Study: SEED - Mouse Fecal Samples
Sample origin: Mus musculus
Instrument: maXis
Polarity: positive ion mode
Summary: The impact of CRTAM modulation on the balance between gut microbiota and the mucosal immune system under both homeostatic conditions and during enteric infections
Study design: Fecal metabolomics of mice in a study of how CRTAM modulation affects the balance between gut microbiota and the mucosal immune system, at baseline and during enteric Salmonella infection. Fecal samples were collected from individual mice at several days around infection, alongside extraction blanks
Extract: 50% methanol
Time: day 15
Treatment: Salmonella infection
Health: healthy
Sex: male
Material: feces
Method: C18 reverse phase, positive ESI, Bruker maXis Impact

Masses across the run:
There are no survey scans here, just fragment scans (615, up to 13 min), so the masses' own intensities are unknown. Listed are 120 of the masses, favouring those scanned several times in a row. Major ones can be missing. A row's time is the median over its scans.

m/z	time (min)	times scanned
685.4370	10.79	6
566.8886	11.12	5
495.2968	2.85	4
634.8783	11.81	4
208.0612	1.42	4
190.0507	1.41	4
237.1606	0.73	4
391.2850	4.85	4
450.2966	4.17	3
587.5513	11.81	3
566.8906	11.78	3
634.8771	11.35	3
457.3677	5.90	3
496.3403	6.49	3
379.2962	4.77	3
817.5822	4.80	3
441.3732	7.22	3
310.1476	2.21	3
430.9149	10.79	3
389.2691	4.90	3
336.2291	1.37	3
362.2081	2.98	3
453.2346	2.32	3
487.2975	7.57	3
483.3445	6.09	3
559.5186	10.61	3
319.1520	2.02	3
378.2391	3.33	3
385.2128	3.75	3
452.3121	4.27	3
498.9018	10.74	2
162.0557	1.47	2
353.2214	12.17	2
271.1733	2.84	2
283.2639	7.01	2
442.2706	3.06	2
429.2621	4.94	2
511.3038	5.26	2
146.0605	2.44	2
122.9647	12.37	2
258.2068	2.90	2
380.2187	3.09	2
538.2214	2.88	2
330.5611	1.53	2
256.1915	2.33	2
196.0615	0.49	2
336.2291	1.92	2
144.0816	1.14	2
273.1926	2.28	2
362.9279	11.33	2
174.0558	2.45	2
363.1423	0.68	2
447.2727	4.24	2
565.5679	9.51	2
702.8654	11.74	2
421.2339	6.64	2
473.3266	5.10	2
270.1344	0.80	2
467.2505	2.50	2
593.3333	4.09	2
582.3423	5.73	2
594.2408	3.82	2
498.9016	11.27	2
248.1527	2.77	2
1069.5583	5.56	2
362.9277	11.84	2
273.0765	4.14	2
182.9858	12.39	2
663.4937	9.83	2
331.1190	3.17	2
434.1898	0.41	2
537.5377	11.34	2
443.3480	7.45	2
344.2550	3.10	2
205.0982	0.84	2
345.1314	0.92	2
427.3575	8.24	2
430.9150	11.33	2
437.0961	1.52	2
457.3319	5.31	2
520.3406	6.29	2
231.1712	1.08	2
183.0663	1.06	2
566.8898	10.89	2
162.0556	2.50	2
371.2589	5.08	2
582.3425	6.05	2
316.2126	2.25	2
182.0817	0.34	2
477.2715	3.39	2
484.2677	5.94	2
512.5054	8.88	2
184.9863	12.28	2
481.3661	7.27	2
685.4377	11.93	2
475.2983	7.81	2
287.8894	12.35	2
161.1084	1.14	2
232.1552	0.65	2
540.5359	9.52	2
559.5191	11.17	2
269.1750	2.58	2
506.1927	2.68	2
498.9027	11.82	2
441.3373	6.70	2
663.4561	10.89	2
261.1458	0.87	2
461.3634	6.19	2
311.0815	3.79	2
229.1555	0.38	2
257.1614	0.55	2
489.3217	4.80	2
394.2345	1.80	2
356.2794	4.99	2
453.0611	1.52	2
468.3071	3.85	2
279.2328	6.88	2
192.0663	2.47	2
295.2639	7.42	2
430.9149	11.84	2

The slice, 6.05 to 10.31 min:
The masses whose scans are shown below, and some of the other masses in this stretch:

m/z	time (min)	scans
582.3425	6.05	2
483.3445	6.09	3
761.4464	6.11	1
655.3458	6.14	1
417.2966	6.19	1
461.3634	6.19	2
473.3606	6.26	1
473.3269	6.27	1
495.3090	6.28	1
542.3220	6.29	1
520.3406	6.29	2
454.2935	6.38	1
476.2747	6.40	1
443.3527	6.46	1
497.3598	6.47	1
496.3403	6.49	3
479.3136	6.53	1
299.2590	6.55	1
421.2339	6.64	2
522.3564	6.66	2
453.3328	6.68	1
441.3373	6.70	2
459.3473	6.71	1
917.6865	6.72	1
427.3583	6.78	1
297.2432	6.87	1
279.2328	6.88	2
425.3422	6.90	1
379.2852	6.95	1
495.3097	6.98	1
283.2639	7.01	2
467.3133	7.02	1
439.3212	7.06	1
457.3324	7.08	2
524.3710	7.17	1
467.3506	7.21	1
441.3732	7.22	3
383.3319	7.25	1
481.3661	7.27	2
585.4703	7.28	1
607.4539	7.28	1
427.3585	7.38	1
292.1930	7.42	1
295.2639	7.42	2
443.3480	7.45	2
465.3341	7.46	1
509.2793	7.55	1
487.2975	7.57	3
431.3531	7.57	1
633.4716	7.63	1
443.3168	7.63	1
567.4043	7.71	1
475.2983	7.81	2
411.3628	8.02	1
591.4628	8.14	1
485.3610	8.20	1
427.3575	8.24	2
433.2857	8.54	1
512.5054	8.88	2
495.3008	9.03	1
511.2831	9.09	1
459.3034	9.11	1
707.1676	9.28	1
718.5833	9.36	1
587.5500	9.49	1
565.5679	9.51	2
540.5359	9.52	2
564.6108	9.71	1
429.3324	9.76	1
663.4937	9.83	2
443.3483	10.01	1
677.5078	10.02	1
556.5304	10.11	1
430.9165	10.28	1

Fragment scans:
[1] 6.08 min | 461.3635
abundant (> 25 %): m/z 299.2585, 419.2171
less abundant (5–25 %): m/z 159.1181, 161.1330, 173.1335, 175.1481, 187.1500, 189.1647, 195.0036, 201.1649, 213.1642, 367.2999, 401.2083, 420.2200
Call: Tentative composition C29H49O4+. (p = 0.69).
Assigned peaks:
- 159.1181 C12H15+
- 161.1330 C12H17+
- 173.1335 C13H17+
- 175.1481 C13H19+
- 187.1500 C14H19+
- 189.1647 C14H21+
- 201.1649 C15H21+
- 213.1642 C16H21+
- 299.2585 C18H35O3+ loss of C11H14O
- 367.2999 C26H39O+

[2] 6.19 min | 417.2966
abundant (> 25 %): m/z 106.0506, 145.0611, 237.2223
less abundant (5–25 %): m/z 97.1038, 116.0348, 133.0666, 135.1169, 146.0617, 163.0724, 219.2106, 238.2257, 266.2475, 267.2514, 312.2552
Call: Ion C21H41N2O6+, likely [M+H]+ of C21H40N2O6; structure open. (p = 0.95). Class: Carboxylic acids and derivatives.
Assigned peaks:
- 106.0506 C3H8NO3+
- 116.0348 C4H6NO3+
- 133.0666 C9H9O+
- 135.1169 C10H15+
- 145.0611 C5H9N2O3+
- 163.0724 C5H11N2O4+
- 219.2106 C16H27+ loss of C5H14N2O6
- 237.2223 C16H29O+ loss of C5H12N2O5
- 266.2475 C17H32NO+ loss of C4H9NO5
- 312.2552 C18H34NO3+ loss of C3H7NO3
Structure candidates for C21H40N2O6 [M+H]+, most likely first:
- CCCCCCCCCCCCCC(O)CC(=O)NCC(=O)NC(CO)C(=O)O (in silico), p=0.18
- CC(C)CCCCCCCCCCC(O)CC(=O)NCC(=O)NC(CO)C(=O)O (in silico), p=0.04
- something else, p=0.78

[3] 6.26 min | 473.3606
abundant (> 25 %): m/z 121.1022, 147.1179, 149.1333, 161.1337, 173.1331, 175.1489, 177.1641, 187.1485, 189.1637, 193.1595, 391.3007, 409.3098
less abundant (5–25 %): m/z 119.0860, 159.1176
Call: Tentative composition C30H49O4+. A better scan would help confirm this. (p = 0.69).
Assigned peaks:
- 119.0860 C9H11+
- 121.1022 C9H13+
- 147.1179 C11H15+
- 149.1333 C11H17+
- 159.1176 C12H15+
- 161.1337 C12H17+
- 173.1331 C13H17+
- 175.1489 C13H19+
- 177.1641 C13H21+
- 187.1485 C14H19+
- 189.1637 C14H21+
- 193.1595 C13H21O+
- 391.3007 C28H39O+
- 409.3098 C28H41O2+

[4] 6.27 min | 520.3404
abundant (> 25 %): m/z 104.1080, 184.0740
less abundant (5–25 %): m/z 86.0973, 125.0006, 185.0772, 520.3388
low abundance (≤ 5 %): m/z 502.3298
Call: Level 3: LPC 18:2 | C26H50NO7P | [M+H]+.
Assigned peaks:
- 86.0973 C5H12N+
- 104.1080 C5H14NO+
- 125.0006 C2H6O4P+
- 184.0740 C5H15NO4P+
- 520.3388 precursor

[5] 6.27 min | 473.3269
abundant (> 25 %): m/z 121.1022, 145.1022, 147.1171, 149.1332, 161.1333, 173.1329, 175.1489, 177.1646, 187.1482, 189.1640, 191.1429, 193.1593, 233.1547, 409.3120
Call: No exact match. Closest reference: a known compound, C=C(C)C1CCC2(C(=O)O)CCC3(C)C(CCC4C5(C)CCC(=O)C(C)(C)C5C(O)CC43C)C12 ([M+H]+ 471.3469), shifted by +1.9793 (+O -CH2). 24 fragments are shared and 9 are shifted. Likely C29H44O5, observed as [M+H]+. Treat the relationship as a lead only.
Assigned peaks:
- 121.1022 C9H13+
- 145.1022 C11H13+
- 147.1171 C11H15+
- 149.1332 C11H17+
- 161.1333 C12H17+
- 173.1329 C13H17+
- 175.1489 C13H19+
- 177.1646 C13H21+
- 187.1482 C14H19+
- 189.1640 C14H21+
- 191.1429 C13H19O+
- 193.1593 C13H21O+
- 233.1547 C15H21O2+
- 409.3120 C28H41O2+ loss of CH2O2 + H2O

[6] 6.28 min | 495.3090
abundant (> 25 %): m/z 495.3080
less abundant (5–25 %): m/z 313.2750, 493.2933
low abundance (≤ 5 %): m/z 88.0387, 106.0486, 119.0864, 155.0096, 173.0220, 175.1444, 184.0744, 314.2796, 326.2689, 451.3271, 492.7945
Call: Elutes with scan 5, and the two masses fit one molecule, C29H44O5, as [M+H]+ there and [M+Na]+ here. Without that clue: Tentative composition C24H48O8P+. A better scan would help confirm this.

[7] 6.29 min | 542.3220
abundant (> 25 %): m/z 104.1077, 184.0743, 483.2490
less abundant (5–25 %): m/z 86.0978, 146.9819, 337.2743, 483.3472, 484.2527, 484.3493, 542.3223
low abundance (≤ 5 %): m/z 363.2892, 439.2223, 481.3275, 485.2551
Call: Comes out with scan 4, and the two masses fit one molecule, C26H50NO7P, as [M+H]+ there and [M+Na]+ here. So this ion is probably C26H50NNaO7P+.
Assigned peaks:
- 86.0978 C5H12N+
- 104.1077 C5H14NO+
- 146.9819 C2H5NaO4P+
- 483.2490 C23H41NaO7P+ loss of C3H9N
- 542.3223 precursor

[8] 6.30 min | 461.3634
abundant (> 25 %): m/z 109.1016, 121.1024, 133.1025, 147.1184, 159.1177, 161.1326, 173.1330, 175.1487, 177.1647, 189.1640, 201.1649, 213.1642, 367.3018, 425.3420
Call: Ion C29H49O4+, likely [M+H]+ of C29H48O4; structure open. (p = 0.77).
Assigned peaks:
- 109.1016 C8H13+
- 121.1024 C9H13+
- 133.1025 C10H13+
- 147.1184 C11H15+
- 159.1177 C12H15+
- 161.1326 C12H17+
- 173.1330 C13H17+
- 175.1487 C13H19+
- 177.1647 C13H21+
- 189.1640 C14H21+
- 201.1649 C15H21+
- 213.1642 C16H21+
- 367.3018 C26H39O+
- 425.3420 C29H45O2+ loss of 2 H2O

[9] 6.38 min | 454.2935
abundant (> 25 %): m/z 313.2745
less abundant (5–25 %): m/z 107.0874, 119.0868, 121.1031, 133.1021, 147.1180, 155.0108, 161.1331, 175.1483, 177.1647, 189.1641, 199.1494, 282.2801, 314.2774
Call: [M+H]+ of LPE 16:0, C21H44NO7P (rule-based lipid annotation).
Assigned peaks:
- 119.0868 C9H11+
- 121.1031 C9H13+
- 133.1021 C10H13+
- 147.1180 C11H15+
- 155.0108 C3H8O5P+
- 161.1331 C12H17+
- 175.1483 C13H19+
- 177.1647 C13H21+
- 189.1641 C14H21+
- 199.1494 C15H19+
- 282.2801 C18H36NO+ loss of C3H9O6P
- 313.2745 C19H37O3+ loss of C2H8NO4P

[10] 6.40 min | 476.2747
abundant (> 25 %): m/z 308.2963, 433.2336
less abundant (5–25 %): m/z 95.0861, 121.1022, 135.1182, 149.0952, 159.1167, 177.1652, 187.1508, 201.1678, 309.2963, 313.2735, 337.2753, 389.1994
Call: Appears at about the same time as scan 9, and together they fit one molecule, C21H44NO7P, as [M+H]+ there and [M+Na]+ here. A weak lead: LPE 16:0, C21H44NO7P, [M+Na]+. A better scan would help confirm this. (p = 0.68).
Assigned peaks:
- 95.0861 C7H11+
- 121.1022 C9H13+
- 135.1182 C10H15+
- 149.0952 C8H14NaO+
- 159.1167 C12H15+
- 177.1652 C13H21+
- 313.2735 C19H37O3+ loss of C2H7NNaO4P
- 433.2336 C19H39NaO7P+ loss of C2H5N

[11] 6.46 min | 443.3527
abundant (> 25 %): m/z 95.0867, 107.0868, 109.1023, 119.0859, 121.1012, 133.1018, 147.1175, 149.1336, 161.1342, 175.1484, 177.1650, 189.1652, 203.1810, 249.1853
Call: Level 3: related to the [M+H]+ ion of Soyaspongenol C, CC1(C)C=CC2(C)CCC3(C)C(=CCC4C5(C)CCC(O)C(C)(CO)C5CCC43C)C2C1, with +O -CH2 (+1.9793 Da). (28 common, 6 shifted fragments) Formula C29H46O3, [M+H]+. Treat the relationship as a lead only.
Assigned peaks:
- 95.0867 C7H11+
- 107.0868 C8H11+
- 109.1023 C8H13+
- 119.0859 C9H11+
- 121.1012 C9H13+
- 133.1018 C10H13+
- 147.1175 C11H15+
- 149.1336 C11H17+
- 161.1342 C12H17+
- 175.1484 C13H19+
- 177.1650 C13H21+
- 189.1652 C14H21+
- 203.1810 C15H23+
- 249.1853 C16H25O2+ loss of C13H22O

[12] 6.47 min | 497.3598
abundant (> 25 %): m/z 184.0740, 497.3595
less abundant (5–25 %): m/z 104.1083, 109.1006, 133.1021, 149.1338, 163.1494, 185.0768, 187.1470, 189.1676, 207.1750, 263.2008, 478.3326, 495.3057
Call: Low-mass fragments fit 163.1494 C12H19+, 149.1338 C11H17+, 133.1021 C10H13+, 104.1083 C5H14NO+.

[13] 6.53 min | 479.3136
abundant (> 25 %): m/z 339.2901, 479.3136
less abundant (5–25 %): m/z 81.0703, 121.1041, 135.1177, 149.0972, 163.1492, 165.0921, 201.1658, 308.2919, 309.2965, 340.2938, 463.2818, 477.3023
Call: Tentative composition C24H48O7P+. A better scan would help confirm this. (p = 0.69).
Assigned peaks:
- 81.0703 C6H9+
- 135.1177 C10H15+
- 149.0972 C10H13O+
- 163.1492 C12H19+
- 165.0921 C10H13O2+
- 201.1658 C15H21+
- 339.2901 C21H39O3+ loss of C3H9O4P
- 463.2818 C23H44O7P+ loss of CH4
- 479.3136 precursor

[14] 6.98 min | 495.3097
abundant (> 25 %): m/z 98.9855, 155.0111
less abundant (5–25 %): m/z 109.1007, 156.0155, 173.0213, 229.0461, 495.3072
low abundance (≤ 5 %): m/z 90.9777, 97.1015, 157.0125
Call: Ion C24H48O8P+, likely [M+H]+ of C24H47O8P; structure open. (p = 0.97).
Assigned peaks:
- 97.1015 C7H13+
- 98.9855 H4O4P+
- 109.1007 C8H13+
- 155.0111 C3H8O5P+
- 173.0213 C3H10O6P+
- 495.3072 precursor

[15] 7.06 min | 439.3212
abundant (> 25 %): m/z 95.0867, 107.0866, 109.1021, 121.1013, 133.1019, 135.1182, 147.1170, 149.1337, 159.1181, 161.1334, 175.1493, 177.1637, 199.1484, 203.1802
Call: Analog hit: 3-Hydroxy-11-ursen-28,13-olide | CC1CCC23CCC4(C)C5(C)CCC6C(C)(C)C(O)CCC6(C)C5C=CC4(OC2=O)C3C1C | [M+H-H2O]+ | delta +1.9793 | +O -CH2. (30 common, 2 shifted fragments) That gives C29H43O3+. The scaffold is a hypothesis.
Assigned peaks:
- 95.0867 C7H11+
- 107.0866 C8H11+
- 109.1021 C8H13+
- 121.1013 C9H13+
- 133.1019 C10H13+
- 135.1182 C10H15+
- 147.1170 C11H15+
- 149.1337 C11H17+
- 159.1181 C12H15+
- 161.1334 C12H17+
- 175.1493 C13H19+
- 177.1637 C13H21+
- 199.1484 C15H19+
- 203.1802 C15H23+

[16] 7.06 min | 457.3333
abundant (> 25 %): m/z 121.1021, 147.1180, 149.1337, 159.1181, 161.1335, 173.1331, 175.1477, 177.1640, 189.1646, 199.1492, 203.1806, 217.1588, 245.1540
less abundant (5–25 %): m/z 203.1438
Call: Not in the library, but it fragments like Betulonic acid (C=C(C)C1CCC2(C(=O)O)CCC3(C)C(CCC4C5(C)CCC(=O)C(C)(C)C5CCC43C)C12) offset by +1.9793 = +O -CH2. 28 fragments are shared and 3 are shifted. Likely C29H44O4, observed as [M+H]+. The link is tentative.
Assigned peaks:
- 121.1021 C9H13+
- 147.1180 C11H15+
- 149.1337 C11H17+
- 159.1181 C12H15+
- 161.1335 C12H17+
- 173.1331 C13H17+
- 177.1640 C13H21+
- 189.1646 C14H21+
- 199.1492 C15H19+
- 203.1438 C14H19O+
- 203.1806 C15H23+

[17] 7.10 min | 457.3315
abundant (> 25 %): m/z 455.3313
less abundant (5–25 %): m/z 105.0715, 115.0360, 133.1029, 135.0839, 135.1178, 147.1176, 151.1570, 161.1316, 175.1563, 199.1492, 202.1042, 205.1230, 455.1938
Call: Composition C29H45O4+; not identified further. A better scan would help confirm this. Some main peaks are unassigned, so the spectrum may be mixed.

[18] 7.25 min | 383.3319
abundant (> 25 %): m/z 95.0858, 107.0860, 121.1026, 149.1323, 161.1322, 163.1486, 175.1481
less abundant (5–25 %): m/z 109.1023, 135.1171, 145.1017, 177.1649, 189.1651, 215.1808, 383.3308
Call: Composition C27H43O+; not identified further. (p = 1.00). Class: Steroids and steroid derivatives.
Assigned peaks:
- 95.0858 C7H11+
- 107.0860 C8H11+
- 109.1023 C8H13+
- 121.1026 C9H13+
- 135.1171 C10H15+
- 145.1017 C11H13+
- 149.1323 C11H17+
- 161.1322 C12H17+
- 163.1486 C12H19+
- 175.1481 C13H19+
- 177.1649 C13H21+
- 189.1651 C14H21+ loss of C13H22O
- 215.1808 C16H23+ loss of C11H20O
- 383.3308 precursor

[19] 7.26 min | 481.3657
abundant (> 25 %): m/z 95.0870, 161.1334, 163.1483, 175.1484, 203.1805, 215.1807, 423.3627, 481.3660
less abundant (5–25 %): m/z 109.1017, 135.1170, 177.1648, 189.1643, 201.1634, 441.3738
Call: Ion C30H50NaO3+, likely [M+Na]+ of C30H50O3; structure open. (p = 0.87).
Assigned peaks:
- 95.0870 C7H11+
- 109.1017 C8H13+
- 135.1170 C10H15+
- 161.1334 C12H17+
- 163.1483 C12H19+
- 175.1484 C13H19+
- 177.1648 C13H21+
- 189.1643 C14H21+
- 203.1805 C15H23+
- 215.1807 C16H23+
- 481.3660 precursor

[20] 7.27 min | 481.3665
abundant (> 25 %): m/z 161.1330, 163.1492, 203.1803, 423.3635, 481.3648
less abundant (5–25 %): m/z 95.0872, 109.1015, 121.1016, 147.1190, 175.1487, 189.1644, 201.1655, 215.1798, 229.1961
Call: Ion C30H50NaO3+, likely [M+Na]+ of C30H50O3; structure open. (p = 0.86).
Assigned peaks:
- 95.0872 C7H11+
- 109.1015 C8H13+
- 121.1016 C9H13+
- 161.1330 C12H17+
- 163.1492 C12H19+
- 175.1487 C13H19+
- 189.1644 C14H21+
- 201.1655 C15H21+
- 203.1803 C15H23+
- 229.1961 C17H25+
- 481.3648 precursor

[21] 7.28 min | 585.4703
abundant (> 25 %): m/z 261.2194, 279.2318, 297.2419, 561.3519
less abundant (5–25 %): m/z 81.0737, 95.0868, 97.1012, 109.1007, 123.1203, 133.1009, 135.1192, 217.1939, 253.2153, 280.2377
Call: Tentative composition C34H65O7+. A better scan would help confirm this.

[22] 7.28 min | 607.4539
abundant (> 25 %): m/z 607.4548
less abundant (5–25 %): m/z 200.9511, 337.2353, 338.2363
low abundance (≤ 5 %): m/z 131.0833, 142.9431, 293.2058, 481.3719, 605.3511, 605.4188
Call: Tentative composition C34H64NaO7+. A better scan would help confirm this.

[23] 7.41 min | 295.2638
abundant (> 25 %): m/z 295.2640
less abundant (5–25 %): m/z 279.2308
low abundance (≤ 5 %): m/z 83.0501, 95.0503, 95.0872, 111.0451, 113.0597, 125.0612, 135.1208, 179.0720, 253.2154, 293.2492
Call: Ion C19H35O2+, likely [M+H]+ of C19H34O2; structure open.

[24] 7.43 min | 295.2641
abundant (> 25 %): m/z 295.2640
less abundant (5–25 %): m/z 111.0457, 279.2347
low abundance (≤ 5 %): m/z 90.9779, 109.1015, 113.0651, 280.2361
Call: Ion C19H35O2+, likely [M+H]+ of C19H34O2; structure open. (p = 0.79).
Assigned peaks:
- 109.1015 C8H13+ loss of C11H22O2
- 111.0457 C6H7O2+ loss of C13H28
- 279.2347 C18H31O2+ loss of CH4
- 295.2640 precursor

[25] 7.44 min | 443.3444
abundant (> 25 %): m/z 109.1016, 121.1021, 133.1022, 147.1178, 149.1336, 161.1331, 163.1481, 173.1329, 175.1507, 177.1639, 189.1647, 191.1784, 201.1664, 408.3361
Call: Low-mass fragments fit 161.1331 C12H17+, 149.1336 C11H17+, 147.1178 C11H15+, 133.1022 C10H13+, 121.1021 C9H13+, 109.1016 C8H13+.

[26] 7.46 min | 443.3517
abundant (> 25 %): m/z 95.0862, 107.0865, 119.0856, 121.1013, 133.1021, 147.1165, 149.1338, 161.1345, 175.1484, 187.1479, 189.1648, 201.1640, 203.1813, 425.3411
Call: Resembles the [M+H-H2O]+ spectrum of arjunic acid (CC1(C)CCC2(C(=O)O)CCC3(C)C(=CCC4C5(C)CC(O)C(O)C(C)(C)C5CCC43C)C2C1O, m/z 471.3469); the precursor differs by -CO. 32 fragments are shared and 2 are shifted. That gives C29H47O3+. The formula is firmer than the structure.
Assigned peaks:
- 95.0862 C7H11+
- 107.0865 C8H11+
- 119.0856 C9H11+
- 121.1013 C9H13+
- 133.1021 C10H13+
- 149.1338 C11H17+
- 161.1345 C12H17+
- 175.1484 C13H19+
- 187.1479 C14H19+
- 189.1648 C14H21+
- 201.1640 C15H21+
- 203.1813 C15H23+
- 425.3411 C29H45O2+ loss of H2O

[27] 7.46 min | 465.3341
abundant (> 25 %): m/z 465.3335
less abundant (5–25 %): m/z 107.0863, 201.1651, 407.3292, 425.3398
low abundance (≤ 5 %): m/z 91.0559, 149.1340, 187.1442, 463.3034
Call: Tentative composition C29H46NaO3+. (p = 0.50).
Assigned peaks:
- 91.0559 C7H7+
- 107.0863 C8H11+
- 149.1340 C11H17+
- 201.1651 C15H21+
- 407.3292 C27H44NaO+ loss of C2H2O2
- 465.3335 precursor

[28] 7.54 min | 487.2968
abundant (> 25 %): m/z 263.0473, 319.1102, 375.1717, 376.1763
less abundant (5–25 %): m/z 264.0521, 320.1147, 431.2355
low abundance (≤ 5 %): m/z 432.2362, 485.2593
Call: Tentatively CC(C)(C)c1cc2c(c(C(C)(C)C)c1)OP(=O)(O)Oc1c(cc(C(C)(C)C)cc1C(C)(C)C)C2 (C29H43O4P, [M+H]+). (p = 0.58). Class: Organic phosphoric acids and derivatives.
Assigned peaks:
- 263.0473 C13H12O4P+
- 319.1102 C17H20O4P+ loss of C12H24
- 375.1717 C21H28O4P+ loss of C8H16
- 431.2355 C25H36O4P+ loss of C4H8
Structure candidates for C29H43O4P [M+H]+, most likely first:
- CC(C)(C)c1cc2c(c(C(C)(C)C)c1)OP(=O)(O)Oc1c(cc(C(C)(C)C)cc1C(C)(C)C)C2, p=0.58
- something else, p=0.42

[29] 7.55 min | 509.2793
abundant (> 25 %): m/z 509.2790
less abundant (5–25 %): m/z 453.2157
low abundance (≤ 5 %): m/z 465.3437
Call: Comes out with scan 28, and the two masses fit one molecule, C29H43O4P, as [M+H]+ there and [M+Na]+ here. The ion is then C29H43NaO4P+.

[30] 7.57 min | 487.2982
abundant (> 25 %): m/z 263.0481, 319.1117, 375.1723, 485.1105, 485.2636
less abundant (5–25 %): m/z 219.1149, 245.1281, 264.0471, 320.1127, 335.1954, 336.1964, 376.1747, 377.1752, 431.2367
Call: Tentatively CC(C)(C)c1cc2c(c(C(C)(C)C)c1)OP(=O)(O)Oc1c(cc(C(C)(C)C)cc1C(C)(C)C)C2 (C29H43O4P, [M+H]+). A better scan would help confirm this. (p = 0.53).
Assigned peaks:
- 219.1149 C10H20O3P+
- 263.0481 C13H12O4P+
- 319.1117 C17H20O4P+ loss of C12H24
- 375.1723 C21H28O4P+ loss of C8H16
- 431.2367 C25H36O4P+ loss of C4H8
Structure candidates for C29H43O4P [M+H]+, most likely first:
- CC(C)(C)c1cc2c(c(C(C)(C)C)c1)OP(=O)(O)Oc1c(cc(C(C)(C)C)cc1C(C)(C)C)C2, p=0.53
- something else, p=0.47

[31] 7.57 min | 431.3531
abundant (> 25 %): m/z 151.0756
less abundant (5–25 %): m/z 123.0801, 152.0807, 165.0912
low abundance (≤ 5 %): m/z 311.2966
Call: Ion C28H47O3+, likely [M+H]+ of C28H46O3; structure open. (p = 0.81).
Assigned peaks:
- 123.0801 C8H11O+
- 151.0756 C9H11O2+
- 165.0912 C10H13O2+
Structure candidates for C28H46O3 [M+H]+, most likely first:
- Cc1c(O)cc2c(c1C)OC(C)(C(=O)CCC(C)CCCC(C)CCCC(C)C)CC2 (in silico), p=0.08
- Cc1c(O)cc2c(c1C)OC(C)(CCCC(C)CCCC(C)CCCC(C)C)CC2=O, p=0.04
- something else, p=0.88

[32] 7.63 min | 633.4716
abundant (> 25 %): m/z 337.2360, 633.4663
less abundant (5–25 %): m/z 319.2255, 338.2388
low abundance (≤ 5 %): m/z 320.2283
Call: Ion C36H66NaO7+, likely [M+Na]+ of C36H66O7; structure open. (p = 0.71).
Assigned peaks:
- 319.2255 C18H32NaO3+
- 337.2360 C18H34NaO4+
- 633.4663 precursor
Structure candidates for C36H66O7 [M+Na]+, most likely first:
- CCCCCC=CCC(O)C(O)CCCCCCCC(=O)OC(CCCCCCCC(=O)O)C(O)CC=CCCCCC (in silico), p=0.06
- CCCCCC=CCC(O)C(O)CCCCCCCC(=O)OC(CC=CCCCCC)C(O)CCCCCCCC(=O)O (in silico), p=0.03
- CCCCCCC(O)CC=CCCCCCCC(O)C(=O)OC(CCCCCCC=CCC(O)CCCCCC)C(=O)O (in silico), p=0.03
- something else, p=0.88

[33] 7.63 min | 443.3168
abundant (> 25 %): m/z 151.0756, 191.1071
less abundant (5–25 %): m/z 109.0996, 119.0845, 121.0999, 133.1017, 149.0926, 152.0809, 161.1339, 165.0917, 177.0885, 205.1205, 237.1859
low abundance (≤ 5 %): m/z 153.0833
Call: Tentatively CC(=CCCC1(C)CCc2c(C)c(O)cc(C)c2O1)CCC=C(C)CCCC(C)C(=O)O or a related isomer (C28H42O4, [M+H]+). (p = 0.51).
Assigned peaks:
- 133.1017 C10H13+
- 151.0756 C9H11O2+
- 161.1339 C12H17+
- 165.0917 C10H13O2+
- 191.1071 C12H15O2+
- 237.1859 C15H25O2+
Structure candidates for C28H42O4 [M+H]+, most likely first:
- CC(=CCCC1(C)CCc2c(C)c(O)cc(C)c2O1)CCC=C(C)CCCC(C)C(=O)O, p=0.08
- COc1cc(C)c2c(c1)CCC(C)(CCC=C(C)CCC=C(C)CCCC(C)C(=O)O)O2, p=0.08
- CC(=CCCC1(C)CCc2cc(O)c(C)c(C)c2O1)CCC=C(C)CCCC(C)C(=O)O (in silico), p=0.07
- COC(=O)C(C)CCCC(C)=CCCC(C)=CCCC1(C)CCc2cc(O)cc(C)c2O1, p=0.04
- something else, p=0.73

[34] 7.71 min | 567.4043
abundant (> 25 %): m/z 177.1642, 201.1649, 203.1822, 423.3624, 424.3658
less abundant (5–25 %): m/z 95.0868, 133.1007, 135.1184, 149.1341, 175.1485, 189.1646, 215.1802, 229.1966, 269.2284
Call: Tentative composition C36H55O5+. (p = 0.88).
Assigned peaks:
- 95.0868 C7H11+
- 135.1184 C10H15+
- 149.1341 C11H17+
- 175.1485 C13H19+
- 177.1642 C13H21+
- 189.1646 C14H21+
- 201.1649 C15H21+
- 215.1802 C16H23+
- 229.1966 C17H25+
- 269.2284 C20H29+
- 423.3624 C30H47O+ loss of C6H8O4
Structure candidates for C36H56O6 [M+H-H2O]+, most likely first:
- CC1=C(O)C(=O)CC(OC2CC(C)(C)CC3C4=CCC5C6(C)CCC(O)C(C)(CO)C6CCC5(C)C4(C)CCC23C)O1, p=0.14
- something else, p=0.86

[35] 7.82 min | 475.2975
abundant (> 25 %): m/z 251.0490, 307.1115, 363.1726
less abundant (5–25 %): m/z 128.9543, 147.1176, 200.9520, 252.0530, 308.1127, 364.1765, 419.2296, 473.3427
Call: Ion C28H44O4P+, likely [M+H]+ of C28H43O4P; structure open. (p = 0.90).
Assigned peaks:
- 147.1176 C11H15+
- 307.1115 C16H20O4P+ loss of C12H24
- 363.1726 C20H28O4P+ loss of C8H16

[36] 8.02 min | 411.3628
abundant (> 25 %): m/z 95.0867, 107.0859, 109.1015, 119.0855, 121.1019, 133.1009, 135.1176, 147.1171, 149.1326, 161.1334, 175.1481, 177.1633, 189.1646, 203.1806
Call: Composition C29H47O+; not identified further. (p = 1.00).
Assigned peaks:
- 95.0867 C7H11+
- 107.0859 C8H11+
- 109.1015 C8H13+
- 119.0855 C9H11+
- 121.1019 C9H13+
- 133.1009 C10H13+
- 135.1176 C10H15+
- 147.1171 C11H15+
- 149.1326 C11H17+
- 161.1334 C12H17+
- 175.1481 C13H19+
- 189.1646 C14H21+
- 203.1806 C15H23+

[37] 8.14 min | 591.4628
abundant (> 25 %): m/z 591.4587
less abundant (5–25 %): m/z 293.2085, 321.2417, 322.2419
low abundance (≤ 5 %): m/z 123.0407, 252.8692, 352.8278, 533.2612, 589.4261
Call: Tentative composition C34H64NaO6+. A better scan would help confirm this.

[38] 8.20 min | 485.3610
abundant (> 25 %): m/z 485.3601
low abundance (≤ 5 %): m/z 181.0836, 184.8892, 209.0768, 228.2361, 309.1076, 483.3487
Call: Tentative composition C29H50NaO4+. Another ion of the same compound would help confirm this.

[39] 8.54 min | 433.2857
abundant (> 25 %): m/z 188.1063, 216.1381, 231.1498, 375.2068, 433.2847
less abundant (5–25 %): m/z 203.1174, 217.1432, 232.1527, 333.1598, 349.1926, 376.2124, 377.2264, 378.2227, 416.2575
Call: Likely CCOc1ccc2c(c1)C(C)=CC(C)(C)N2c1cc(OCC)cc2c1NC(C)(C)C=C2C (C28H36N2O2, [M+H]+). (p = 0.71).
Assigned peaks:
- 216.1381 C14H18NO+
- 231.1498 C14H19N2O+
- 333.1598 C21H21N2O2+ loss of C7H16
- 349.1926 C22H25N2O2+ loss of C6H12
- 375.2068 C24H27N2O2+ loss of C4H10
- 377.2264 C24H29N2O2+ loss of C4H8
- 433.2847 precursor
Structure candidates for C28H36N2O2 [M+H]+, most likely first:
- CCOc1ccc2c(c1)C(C)=CC(C)(C)N2c1cc(OCC)cc2c1NC(C)(C)C=C2C, p=0.71
- something else, p=0.29

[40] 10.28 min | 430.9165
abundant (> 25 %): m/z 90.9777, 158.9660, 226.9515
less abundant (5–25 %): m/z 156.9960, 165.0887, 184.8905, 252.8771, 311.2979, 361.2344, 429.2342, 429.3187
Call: Reads as salt cluster ion. (p = 0.84)

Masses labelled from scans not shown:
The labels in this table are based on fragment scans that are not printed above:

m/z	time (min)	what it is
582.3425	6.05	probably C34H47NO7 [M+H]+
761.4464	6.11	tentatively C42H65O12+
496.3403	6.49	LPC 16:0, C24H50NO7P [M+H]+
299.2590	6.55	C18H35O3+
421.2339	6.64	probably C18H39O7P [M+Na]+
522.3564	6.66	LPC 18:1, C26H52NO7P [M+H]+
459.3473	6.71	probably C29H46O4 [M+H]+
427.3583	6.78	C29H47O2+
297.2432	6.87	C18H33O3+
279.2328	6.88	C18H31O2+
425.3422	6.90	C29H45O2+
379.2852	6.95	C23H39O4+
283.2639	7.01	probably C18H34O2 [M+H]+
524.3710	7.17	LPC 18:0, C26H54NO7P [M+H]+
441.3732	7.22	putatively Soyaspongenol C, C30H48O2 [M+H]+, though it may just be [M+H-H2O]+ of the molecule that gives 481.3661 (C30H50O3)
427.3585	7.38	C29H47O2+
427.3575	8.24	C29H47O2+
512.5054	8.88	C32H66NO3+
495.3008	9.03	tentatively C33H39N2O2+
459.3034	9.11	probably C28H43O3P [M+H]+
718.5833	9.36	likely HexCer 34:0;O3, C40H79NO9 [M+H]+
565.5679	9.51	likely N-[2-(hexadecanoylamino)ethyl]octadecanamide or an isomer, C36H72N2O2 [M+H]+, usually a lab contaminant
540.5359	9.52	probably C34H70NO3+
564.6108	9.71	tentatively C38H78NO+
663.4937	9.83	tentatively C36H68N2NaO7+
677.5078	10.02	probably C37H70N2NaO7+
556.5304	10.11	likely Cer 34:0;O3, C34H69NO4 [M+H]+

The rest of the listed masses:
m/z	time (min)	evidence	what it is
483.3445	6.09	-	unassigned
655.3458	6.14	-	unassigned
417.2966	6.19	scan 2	probably C21H40N2O6 [M+H]+
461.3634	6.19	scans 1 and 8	probably C29H48O4 [M+H]+
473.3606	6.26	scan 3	tentatively C30H49O4+
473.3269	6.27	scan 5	probably C29H44O5 [M+H]+
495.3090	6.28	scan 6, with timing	tentatively C24H48O8P+, though it may just be [M+Na]+ of the molecule that gives 473.3269 (C29H44O5)
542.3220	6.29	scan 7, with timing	probably [M+Na]+ of the molecule that gives 520.3406 (LPC 18:2)
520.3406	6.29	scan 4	LPC 18:2, C26H50NO7P [M+H]+
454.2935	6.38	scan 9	LPE 16:0, C21H44NO7P [M+H]+
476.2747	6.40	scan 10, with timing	probably [M+Na]+ of the molecule that gives 454.2935 (LPE 16:0)
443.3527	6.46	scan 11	probably C29H46O3 [M+H]+
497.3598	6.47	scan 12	unassigned
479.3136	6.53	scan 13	tentatively C24H48O7P+
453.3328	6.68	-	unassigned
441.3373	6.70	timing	probably [M+H-H2O]+ of the molecule that gives 459.3473 (C29H46O4)
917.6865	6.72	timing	probably [2M+H]+ of the molecule that gives 459.3473 (C29H46O4)
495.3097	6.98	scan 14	probably C24H47O8P [M+H]+
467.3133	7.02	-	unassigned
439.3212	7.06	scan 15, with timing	probably [M+H-H2O]+ of the molecule that gives 457.3324 (C29H44O4)
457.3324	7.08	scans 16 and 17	probably C29H44O4 [M+H]+
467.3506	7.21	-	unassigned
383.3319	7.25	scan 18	C27H43O+
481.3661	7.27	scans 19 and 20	probably C30H50O3 [M+Na]+
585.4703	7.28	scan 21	tentatively C34H65O7+
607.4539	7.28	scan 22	tentatively C34H64NaO7+
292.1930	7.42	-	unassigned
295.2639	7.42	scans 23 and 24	probably C19H34O2 [M+H]+
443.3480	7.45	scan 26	C29H47O3+
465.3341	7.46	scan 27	tentatively C29H46NaO3+
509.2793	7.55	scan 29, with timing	probably [M+Na]+ of the molecule that gives 487.2975 (C29H43O4P), usually a lab contaminant
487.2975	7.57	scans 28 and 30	tentatively CC(C)(C)c1cc2c(c(C(C)(C)C)c1)OP(=O)(O)Oc1c(cc(C(C)(C)C)cc1C(C)(C)C)C2, C29H43O4P [M+H]+, usually a lab contaminant
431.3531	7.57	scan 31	probably C28H46O3 [M+H]+
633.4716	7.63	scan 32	probably C36H66O7 [M+Na]+
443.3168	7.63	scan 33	tentatively CC(=CCCC1(C)CCc2c(C)c(O)cc(C)c2O1)CCC=C(C)CCCC(C)C(=O)O or an isomer, C28H42O4 [M+H]+
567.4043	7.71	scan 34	tentatively C36H55O5+
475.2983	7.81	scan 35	probably C28H43O4P [M+H]+
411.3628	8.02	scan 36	C29H47O+
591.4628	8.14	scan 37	tentatively C34H64NaO6+
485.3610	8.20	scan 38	tentatively C29H50NaO4+
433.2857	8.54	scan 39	likely CCOc1ccc2c(c1)C(C)=CC(C)(C)N2c1cc(OCC)cc2c1NC(C)(C)C=C2C, C28H36N2O2 [M+H]+, usually a lab contaminant
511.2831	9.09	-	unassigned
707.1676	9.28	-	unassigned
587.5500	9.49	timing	probably [M+Na]+ of the molecule that gives 565.5679 (likely N-[2-(hexadecanoylamino)ethyl]octadecanamide or an isomer), usually a lab contaminant
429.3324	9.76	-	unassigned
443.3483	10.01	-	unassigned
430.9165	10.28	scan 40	probably a salt cluster ion

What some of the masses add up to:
- At 6.29 min, 2 masses probably come from one molecule, LPC 18:2 (C26H50NO7P): 520.3406 [M+H]+ and 542.3220 [M+Na]+.
- At 6.38 min, 2 masses probably come from one molecule, LPE 16:0 (C21H44NO7P): 454.2935 [M+H]+ and 476.2747 [M+Na]+.
- At 6.71 min, 3 masses probably come from one molecule, C29H46O4: 459.3473 [M+H]+, 441.3373 [M+H-H2O]+ and 917.6865 [2M+H]+.
- At 7.08 min, 2 masses probably come from one molecule, C29H44O4: 457.3324 [M+H]+ and 439.3212 [M+H-H2O]+.
- At 7.57 min, 2 masses probably come from one molecule, tentatively CC(C)(C)c1cc2c(c(C(C)(C)C)c1)OP(=O)(O)Oc1c(cc(C(C)(C)C)cc1C(C)(C)C)C2 (C29H43O4P), usually a lab contaminant: 487.2975 [M+H]+ and 509.2793 [M+Na]+.
- At 9.51 min, 2 masses probably come from one molecule, likely N-[2-(hexadecanoylamino)ethyl]octadecanamide or an isomer (C36H72N2O2), usually a lab contaminant: 565.5679 [M+H]+ and 587.5500 [M+Na]+.